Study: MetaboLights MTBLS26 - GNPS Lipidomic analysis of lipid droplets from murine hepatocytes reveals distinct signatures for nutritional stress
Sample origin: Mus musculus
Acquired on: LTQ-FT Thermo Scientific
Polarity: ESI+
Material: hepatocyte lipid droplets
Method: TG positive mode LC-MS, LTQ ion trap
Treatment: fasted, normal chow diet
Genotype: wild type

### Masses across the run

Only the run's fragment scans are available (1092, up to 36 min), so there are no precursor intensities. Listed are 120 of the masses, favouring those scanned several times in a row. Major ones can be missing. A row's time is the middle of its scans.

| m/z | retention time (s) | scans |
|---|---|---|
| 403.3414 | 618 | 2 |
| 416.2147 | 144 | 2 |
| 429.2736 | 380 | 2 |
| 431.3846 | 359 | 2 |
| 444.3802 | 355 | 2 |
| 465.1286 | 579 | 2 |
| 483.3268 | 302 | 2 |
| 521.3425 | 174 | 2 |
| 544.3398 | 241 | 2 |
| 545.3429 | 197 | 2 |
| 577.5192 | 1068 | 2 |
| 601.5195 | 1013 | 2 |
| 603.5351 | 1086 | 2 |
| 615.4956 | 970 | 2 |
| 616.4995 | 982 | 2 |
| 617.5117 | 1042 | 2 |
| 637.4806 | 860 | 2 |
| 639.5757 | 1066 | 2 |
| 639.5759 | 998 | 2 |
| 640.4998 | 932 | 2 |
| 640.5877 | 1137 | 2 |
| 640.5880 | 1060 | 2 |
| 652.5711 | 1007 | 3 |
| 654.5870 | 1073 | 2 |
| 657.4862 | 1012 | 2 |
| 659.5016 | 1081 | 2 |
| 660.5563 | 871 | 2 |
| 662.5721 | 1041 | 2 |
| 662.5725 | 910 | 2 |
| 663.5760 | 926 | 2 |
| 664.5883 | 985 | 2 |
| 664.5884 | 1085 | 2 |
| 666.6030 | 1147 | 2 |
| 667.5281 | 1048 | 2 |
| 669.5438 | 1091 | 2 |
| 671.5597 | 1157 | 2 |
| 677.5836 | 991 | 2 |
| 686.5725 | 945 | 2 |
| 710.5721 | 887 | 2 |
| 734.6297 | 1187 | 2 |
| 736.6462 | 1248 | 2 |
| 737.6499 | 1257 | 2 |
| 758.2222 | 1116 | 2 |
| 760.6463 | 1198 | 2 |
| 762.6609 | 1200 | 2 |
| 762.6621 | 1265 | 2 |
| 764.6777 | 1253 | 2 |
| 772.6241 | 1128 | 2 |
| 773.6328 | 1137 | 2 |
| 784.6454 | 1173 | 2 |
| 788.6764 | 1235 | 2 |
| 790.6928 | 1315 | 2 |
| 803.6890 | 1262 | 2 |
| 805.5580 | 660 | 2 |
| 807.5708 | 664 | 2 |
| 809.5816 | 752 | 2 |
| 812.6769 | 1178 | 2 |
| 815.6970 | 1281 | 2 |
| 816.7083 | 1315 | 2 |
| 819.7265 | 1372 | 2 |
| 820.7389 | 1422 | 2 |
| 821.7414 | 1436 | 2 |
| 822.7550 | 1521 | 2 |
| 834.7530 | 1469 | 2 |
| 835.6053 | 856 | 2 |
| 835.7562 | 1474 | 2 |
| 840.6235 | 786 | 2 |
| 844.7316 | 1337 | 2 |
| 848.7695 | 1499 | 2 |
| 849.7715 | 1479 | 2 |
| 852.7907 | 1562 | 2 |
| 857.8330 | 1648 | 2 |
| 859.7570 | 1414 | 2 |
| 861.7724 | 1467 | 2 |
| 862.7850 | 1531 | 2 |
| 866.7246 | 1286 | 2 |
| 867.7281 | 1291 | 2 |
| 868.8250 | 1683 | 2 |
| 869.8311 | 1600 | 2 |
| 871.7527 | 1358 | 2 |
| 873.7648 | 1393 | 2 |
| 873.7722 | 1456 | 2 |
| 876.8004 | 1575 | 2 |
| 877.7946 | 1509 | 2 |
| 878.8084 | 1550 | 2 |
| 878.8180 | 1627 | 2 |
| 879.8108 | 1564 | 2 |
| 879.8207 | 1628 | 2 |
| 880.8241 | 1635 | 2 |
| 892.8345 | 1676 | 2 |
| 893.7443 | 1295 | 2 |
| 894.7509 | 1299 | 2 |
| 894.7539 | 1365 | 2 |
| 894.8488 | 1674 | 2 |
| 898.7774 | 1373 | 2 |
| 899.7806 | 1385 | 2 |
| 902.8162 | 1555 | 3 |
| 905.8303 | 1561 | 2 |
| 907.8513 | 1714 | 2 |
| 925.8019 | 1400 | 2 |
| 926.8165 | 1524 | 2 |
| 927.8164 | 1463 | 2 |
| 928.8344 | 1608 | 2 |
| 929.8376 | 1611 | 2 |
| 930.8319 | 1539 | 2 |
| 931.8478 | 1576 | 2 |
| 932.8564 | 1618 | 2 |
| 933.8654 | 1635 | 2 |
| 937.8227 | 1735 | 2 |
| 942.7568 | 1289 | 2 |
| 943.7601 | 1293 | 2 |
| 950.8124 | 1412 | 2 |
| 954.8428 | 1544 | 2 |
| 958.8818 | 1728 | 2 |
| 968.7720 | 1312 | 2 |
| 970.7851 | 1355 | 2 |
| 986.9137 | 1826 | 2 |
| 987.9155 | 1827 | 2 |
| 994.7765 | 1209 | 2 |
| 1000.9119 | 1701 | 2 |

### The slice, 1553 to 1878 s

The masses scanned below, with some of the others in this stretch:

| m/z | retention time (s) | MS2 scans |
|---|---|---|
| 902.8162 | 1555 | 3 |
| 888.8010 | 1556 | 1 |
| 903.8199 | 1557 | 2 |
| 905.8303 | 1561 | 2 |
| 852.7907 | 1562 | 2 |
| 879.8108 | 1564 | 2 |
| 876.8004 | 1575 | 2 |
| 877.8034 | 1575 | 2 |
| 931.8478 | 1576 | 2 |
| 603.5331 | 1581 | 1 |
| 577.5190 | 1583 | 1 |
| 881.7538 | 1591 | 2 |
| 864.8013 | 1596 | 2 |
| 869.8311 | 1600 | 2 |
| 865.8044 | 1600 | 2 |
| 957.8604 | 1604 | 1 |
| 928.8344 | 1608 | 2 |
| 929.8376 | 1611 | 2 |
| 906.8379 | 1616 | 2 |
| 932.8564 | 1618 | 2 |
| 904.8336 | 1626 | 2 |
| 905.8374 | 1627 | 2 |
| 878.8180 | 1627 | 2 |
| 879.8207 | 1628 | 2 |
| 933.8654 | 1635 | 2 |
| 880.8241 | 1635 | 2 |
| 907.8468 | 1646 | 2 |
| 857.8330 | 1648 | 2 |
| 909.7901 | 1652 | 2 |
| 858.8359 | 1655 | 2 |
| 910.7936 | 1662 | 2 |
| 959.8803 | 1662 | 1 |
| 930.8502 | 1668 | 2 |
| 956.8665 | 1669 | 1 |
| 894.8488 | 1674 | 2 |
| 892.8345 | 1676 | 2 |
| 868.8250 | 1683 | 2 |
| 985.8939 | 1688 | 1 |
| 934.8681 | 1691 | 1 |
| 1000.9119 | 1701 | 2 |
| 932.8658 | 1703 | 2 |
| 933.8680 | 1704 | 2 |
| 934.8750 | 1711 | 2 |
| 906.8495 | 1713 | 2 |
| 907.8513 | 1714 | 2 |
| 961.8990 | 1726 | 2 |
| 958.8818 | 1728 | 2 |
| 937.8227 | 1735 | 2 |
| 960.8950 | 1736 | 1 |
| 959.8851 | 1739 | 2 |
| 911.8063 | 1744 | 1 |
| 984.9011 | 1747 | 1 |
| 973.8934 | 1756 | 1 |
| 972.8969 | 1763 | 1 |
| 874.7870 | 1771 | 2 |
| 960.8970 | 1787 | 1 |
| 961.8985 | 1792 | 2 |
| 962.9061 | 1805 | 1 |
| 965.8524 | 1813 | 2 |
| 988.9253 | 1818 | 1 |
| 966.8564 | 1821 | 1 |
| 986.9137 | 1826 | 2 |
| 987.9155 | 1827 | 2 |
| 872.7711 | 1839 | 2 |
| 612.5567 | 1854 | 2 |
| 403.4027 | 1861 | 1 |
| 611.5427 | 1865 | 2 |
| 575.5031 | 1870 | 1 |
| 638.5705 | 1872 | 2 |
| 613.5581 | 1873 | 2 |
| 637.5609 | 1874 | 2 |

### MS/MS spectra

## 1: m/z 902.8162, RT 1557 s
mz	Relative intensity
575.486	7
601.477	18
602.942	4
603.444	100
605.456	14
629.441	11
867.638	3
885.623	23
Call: Tentative composition C57H108NO6+. A better scan would help confirm this. Some main peaks are unassigned, so the spectrum may be mixed.

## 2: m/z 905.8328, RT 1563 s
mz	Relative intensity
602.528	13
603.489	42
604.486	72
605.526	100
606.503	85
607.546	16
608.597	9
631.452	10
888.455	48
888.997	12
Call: Tentative composition C57H110NO6+. The selected precursor is its M+1 isotope peak.

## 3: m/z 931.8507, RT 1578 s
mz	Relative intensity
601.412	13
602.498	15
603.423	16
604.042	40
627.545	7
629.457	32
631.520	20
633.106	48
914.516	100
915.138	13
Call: Tentative composition C59H112NO6+. The selected precursor is its M+1 isotope peak.

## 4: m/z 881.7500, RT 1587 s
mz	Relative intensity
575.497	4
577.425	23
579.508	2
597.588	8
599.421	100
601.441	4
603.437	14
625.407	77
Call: Tentative composition C55H102NaO6+. This ion alone may not settle the call. Some main peaks are unassigned, so the spectrum may be mixed.

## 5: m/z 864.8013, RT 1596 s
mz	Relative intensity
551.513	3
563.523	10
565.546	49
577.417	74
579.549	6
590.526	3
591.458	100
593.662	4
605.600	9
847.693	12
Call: Tentative composition C54H106NO6+. A better scan would help confirm this. Some main peaks are unassigned, so the spectrum may be mixed.

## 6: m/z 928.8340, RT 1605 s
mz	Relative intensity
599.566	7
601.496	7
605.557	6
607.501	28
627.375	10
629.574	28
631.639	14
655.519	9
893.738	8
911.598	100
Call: Tentative composition C59H110NO6+. Some main peaks are unassigned, so the spectrum may be mixed.

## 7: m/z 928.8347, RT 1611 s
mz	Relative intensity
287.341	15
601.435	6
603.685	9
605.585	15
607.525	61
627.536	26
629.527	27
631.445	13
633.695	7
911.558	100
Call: Tentative composition C59H110NO6+. Some main peaks are unassigned, so the spectrum may be mixed.

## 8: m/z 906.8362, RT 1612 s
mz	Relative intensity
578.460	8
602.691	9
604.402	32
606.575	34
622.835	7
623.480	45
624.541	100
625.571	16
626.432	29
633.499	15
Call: Tentative composition C57H110NO6+. The selected precursor is its M+2 isotope peak.

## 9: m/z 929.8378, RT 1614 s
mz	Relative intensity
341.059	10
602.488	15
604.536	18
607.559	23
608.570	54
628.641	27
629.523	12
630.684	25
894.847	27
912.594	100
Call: Tentative composition C59H110NO6+. The selected precursor is its M+1 isotope peak.

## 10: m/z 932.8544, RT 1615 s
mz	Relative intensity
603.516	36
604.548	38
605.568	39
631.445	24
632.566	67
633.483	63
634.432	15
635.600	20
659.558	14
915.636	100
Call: Tentative composition C59H114NO6+. A better scan would help confirm this. Some main peaks are unassigned, so the spectrum may be mixed.

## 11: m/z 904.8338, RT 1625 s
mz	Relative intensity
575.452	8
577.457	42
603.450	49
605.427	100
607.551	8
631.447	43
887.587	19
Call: Tentative composition C57H110NO6+. Some main peaks are unassigned, so the spectrum may be mixed.

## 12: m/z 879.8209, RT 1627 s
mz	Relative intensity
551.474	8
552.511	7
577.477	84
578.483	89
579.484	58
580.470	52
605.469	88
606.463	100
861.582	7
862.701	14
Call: Tentative composition C55H108NO6+. The selected precursor is its M+1 isotope peak.

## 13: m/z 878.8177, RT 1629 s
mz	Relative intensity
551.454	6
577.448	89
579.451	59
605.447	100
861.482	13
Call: Tentative composition C55H108NO6+. Some main peaks are unassigned, so the spectrum may be mixed.

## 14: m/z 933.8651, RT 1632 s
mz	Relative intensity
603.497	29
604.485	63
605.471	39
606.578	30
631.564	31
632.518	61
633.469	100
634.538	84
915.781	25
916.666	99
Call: Tentative composition C59H114NO6+. The selected precursor is its M+1 isotope peak.

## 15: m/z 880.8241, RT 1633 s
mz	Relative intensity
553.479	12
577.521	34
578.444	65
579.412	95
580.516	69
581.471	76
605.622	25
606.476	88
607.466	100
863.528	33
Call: Tentative composition C55H108NO6+. The selected precursor is its M+2 isotope peak.

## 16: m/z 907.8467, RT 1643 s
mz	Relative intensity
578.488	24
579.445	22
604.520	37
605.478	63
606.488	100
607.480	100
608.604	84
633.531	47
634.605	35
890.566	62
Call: Tentative composition C57H112NO6+. The selected precursor is its M+1 isotope peak.

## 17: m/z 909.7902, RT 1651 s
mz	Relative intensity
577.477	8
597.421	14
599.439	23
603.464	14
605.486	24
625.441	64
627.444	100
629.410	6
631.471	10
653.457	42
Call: Tentative composition C57H106NaO6+. This ion alone may not settle the call. Some main peaks are unassigned, so the spectrum may be mixed.

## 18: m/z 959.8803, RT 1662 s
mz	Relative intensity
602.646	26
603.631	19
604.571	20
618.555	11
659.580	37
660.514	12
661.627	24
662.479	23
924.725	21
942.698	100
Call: Tentative composition C61H116NO6+. The selected precursor is its M+1 isotope peak.

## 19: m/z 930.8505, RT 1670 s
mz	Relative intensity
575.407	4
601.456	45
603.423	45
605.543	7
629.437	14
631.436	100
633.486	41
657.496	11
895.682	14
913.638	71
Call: Tentative composition C59H112NO6+. Some main peaks are unassigned, so the spectrum may be mixed.

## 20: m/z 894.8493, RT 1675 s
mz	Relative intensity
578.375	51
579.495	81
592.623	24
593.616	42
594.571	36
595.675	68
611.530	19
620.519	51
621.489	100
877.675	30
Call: Tentative composition C56H112NO6+. Some main peaks are unassigned, so the spectrum may be mixed.

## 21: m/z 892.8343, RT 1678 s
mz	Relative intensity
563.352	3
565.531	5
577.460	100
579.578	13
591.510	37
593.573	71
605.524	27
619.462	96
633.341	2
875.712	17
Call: Tentative composition C56H110NO6+. A better scan would help confirm this. Some main peaks are unassigned, so the spectrum may be mixed.

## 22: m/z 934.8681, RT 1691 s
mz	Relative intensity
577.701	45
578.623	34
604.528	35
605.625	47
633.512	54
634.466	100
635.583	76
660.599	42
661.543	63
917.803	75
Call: Tentative composition C59H114NO6+. The selected precursor is its M+2 isotope peak.

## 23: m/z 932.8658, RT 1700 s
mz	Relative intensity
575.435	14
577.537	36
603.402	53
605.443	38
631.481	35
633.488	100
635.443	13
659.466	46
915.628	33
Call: Tentative composition C59H114NO6+. A better scan would help confirm this. Some main peaks are unassigned, so the spectrum may be mixed.

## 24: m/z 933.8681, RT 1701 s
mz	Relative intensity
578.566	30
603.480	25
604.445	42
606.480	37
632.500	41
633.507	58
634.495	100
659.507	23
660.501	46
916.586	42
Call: Tentative composition C59H114NO6+. The selected precursor is its M+1 isotope peak.

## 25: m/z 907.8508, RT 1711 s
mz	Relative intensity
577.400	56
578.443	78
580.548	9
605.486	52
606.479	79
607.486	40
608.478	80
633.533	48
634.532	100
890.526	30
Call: Tentative composition C57H112NO6+. The selected precursor is its M+1 isotope peak.

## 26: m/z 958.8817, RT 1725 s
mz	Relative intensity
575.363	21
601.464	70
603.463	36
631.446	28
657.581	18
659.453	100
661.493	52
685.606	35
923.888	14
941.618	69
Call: Tentative composition C61H116NO6+. Some main peaks are unassigned, so the spectrum may be mixed.

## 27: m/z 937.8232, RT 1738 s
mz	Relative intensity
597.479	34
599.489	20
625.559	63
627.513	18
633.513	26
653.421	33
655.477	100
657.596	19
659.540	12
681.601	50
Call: Tentative composition C61H109O6+. Some main peaks are unassigned, so the spectrum may be mixed.

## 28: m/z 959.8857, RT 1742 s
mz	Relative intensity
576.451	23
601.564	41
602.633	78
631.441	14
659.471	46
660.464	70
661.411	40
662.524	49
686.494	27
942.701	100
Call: Tentative composition C61H116NO6+. The selected precursor is its M+1 isotope peak.

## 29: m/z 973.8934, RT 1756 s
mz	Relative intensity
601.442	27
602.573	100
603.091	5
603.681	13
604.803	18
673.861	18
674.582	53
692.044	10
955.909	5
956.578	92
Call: Tentative composition C62H118NO6+. The selected precursor is its M+1 isotope peak. (p = 0.76)

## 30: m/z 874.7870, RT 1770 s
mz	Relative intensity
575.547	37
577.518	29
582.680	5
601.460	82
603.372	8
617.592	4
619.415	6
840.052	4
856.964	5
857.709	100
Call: Tentative composition C55H104NO6+. Some main peaks are unassigned, so the spectrum may be mixed.

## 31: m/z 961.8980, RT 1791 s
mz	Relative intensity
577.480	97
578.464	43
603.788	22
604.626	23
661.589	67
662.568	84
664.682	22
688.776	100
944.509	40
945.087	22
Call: Tentative composition C61H118NO6+. The selected precursor is its M+1 isotope peak. (p = 0.73)

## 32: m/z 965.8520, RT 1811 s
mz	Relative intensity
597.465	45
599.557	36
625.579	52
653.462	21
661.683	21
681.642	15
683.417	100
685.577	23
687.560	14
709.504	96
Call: Tentative composition C63H113O6+. A better scan would help confirm this. Some main peaks are unassigned, so the spectrum may be mixed.

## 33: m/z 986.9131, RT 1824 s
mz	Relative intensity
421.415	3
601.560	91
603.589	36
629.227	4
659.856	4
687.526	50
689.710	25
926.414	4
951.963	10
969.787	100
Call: Tentative composition C63H120NO6+.

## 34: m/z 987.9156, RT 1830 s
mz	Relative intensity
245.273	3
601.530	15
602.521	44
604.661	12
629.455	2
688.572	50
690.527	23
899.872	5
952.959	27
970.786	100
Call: Tentative composition C63H120NO6+. The selected precursor is its M+1 isotope peak.

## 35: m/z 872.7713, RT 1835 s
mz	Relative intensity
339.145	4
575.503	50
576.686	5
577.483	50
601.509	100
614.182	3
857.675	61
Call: Tentative composition C55H102NO6+. (p = 0.78).
Fragment ions:
- 577.483: C36H65O5+
- 575.503: C37H67O4+

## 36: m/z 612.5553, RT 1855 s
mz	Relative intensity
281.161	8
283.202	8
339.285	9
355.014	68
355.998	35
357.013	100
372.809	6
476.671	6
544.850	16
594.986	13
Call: Tentative composition C37H74NO5+. Some main peaks are unassigned, so the spectrum may be mixed.

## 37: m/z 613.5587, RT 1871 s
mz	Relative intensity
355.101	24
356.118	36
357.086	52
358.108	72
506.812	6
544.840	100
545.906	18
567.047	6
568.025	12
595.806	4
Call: Tentative composition C37H74NO5+. The selected precursor is its M+1 isotope peak.

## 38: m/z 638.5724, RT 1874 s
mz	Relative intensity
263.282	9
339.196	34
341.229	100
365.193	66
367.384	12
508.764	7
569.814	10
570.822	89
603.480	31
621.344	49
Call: Tentative composition C39H76NO5+. A better scan would help confirm this. Some main peaks are unassigned, so the spectrum may be mixed.

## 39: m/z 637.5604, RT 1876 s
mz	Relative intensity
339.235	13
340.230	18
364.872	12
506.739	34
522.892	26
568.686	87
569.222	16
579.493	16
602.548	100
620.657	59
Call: Reads as inorganic or metal-containing ion. (p = 0.65)

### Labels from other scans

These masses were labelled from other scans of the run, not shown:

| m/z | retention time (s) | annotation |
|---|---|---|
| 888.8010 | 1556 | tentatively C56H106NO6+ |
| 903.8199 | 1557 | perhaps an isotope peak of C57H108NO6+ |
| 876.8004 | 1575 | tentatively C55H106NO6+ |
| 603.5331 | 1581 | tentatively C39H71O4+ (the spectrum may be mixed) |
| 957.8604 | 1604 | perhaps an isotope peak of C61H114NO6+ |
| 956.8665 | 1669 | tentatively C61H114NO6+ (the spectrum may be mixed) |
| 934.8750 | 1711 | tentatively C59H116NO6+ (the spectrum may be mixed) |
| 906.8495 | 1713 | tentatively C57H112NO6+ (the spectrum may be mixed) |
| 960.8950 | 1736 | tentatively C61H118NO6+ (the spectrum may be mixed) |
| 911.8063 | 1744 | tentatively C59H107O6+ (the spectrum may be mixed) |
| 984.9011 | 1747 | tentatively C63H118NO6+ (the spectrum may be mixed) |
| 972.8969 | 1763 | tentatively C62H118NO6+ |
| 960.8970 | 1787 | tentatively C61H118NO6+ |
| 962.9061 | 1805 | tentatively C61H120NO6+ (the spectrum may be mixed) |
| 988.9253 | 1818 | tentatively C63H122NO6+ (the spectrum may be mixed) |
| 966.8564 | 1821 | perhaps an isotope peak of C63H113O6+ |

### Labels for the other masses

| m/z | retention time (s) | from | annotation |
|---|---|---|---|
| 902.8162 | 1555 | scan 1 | tentatively C57H108NO6+ (the spectrum may be mixed) |
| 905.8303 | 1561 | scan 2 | perhaps an isotope peak of C57H110NO6+ |
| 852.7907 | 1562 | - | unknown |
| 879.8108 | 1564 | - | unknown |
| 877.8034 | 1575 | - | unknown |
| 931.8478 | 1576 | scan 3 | perhaps an isotope peak of C59H112NO6+ |
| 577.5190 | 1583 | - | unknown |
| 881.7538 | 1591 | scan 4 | tentatively C55H102NaO6+ (the spectrum may be mixed) |
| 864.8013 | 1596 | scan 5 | tentatively C54H106NO6+ (the spectrum may be mixed) |
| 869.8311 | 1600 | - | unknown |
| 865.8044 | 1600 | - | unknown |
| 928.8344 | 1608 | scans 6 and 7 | tentatively C59H110NO6+ (the spectrum may be mixed) |
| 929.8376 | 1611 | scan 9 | perhaps an isotope peak of C59H110NO6+ |
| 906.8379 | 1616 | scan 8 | perhaps an isotope peak of C57H110NO6+ |
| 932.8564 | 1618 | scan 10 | tentatively C59H114NO6+ (the spectrum may be mixed) |
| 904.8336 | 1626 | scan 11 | tentatively C57H110NO6+ (the spectrum may be mixed) |
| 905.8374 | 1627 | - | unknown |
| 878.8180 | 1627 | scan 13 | tentatively C55H108NO6+ (the spectrum may be mixed) |
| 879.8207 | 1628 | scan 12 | perhaps an isotope peak of C55H108NO6+ |
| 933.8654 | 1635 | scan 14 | perhaps an isotope peak of C59H114NO6+ |
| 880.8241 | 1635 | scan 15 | perhaps an isotope peak of C55H108NO6+ |
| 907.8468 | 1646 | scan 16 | perhaps an isotope peak of C57H112NO6+ |
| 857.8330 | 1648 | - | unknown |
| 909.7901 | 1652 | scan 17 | tentatively C57H106NaO6+ (the spectrum may be mixed) |
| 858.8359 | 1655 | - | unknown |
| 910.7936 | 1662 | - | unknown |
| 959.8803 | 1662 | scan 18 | perhaps an isotope peak of C61H116NO6+ |
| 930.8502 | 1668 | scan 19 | tentatively C59H112NO6+ (the spectrum may be mixed) |
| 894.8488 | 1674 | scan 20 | tentatively C56H112NO6+ (the spectrum may be mixed) |
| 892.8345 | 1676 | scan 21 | tentatively C56H110NO6+ (the spectrum may be mixed) |
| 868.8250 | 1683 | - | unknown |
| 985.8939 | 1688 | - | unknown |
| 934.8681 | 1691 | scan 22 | perhaps an isotope peak of C59H114NO6+ |
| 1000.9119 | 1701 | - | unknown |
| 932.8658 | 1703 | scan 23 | tentatively C59H114NO6+ (the spectrum may be mixed) |
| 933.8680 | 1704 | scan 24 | perhaps an isotope peak of C59H114NO6+ |
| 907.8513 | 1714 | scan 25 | perhaps an isotope peak of C57H112NO6+ |
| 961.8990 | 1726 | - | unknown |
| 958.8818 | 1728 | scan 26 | tentatively C61H116NO6+ (the spectrum may be mixed) |
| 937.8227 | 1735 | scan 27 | tentatively C61H109O6+ (the spectrum may be mixed) |
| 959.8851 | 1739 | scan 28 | perhaps an isotope peak of C61H116NO6+ |
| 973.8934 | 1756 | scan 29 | perhaps an isotope peak of C62H118NO6+ |
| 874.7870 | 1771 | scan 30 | tentatively C55H104NO6+ (the spectrum may be mixed) |
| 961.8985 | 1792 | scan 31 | perhaps an isotope peak of C61H118NO6+ |
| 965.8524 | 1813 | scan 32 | tentatively C63H113O6+ (the spectrum may be mixed) |
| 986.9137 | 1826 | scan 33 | tentatively C63H120NO6+ |
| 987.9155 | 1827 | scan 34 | perhaps an isotope peak of C63H120NO6+ |
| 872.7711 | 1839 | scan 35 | tentatively C55H102NO6+ |
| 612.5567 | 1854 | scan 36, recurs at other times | tentatively C37H74NO5+ (the spectrum may be mixed) (perhaps background, or a peak's tail) |
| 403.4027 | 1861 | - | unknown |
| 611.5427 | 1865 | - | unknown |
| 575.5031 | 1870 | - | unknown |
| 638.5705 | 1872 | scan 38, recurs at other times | tentatively C39H76NO5+ (the spectrum may be mixed) (perhaps background, or a peak's tail) |
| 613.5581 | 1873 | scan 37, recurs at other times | perhaps an isotope peak of C37H74NO5+ (perhaps background, or a peak's tail) |
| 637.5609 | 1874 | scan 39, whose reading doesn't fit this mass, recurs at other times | unknown (perhaps background, or a peak's tail) |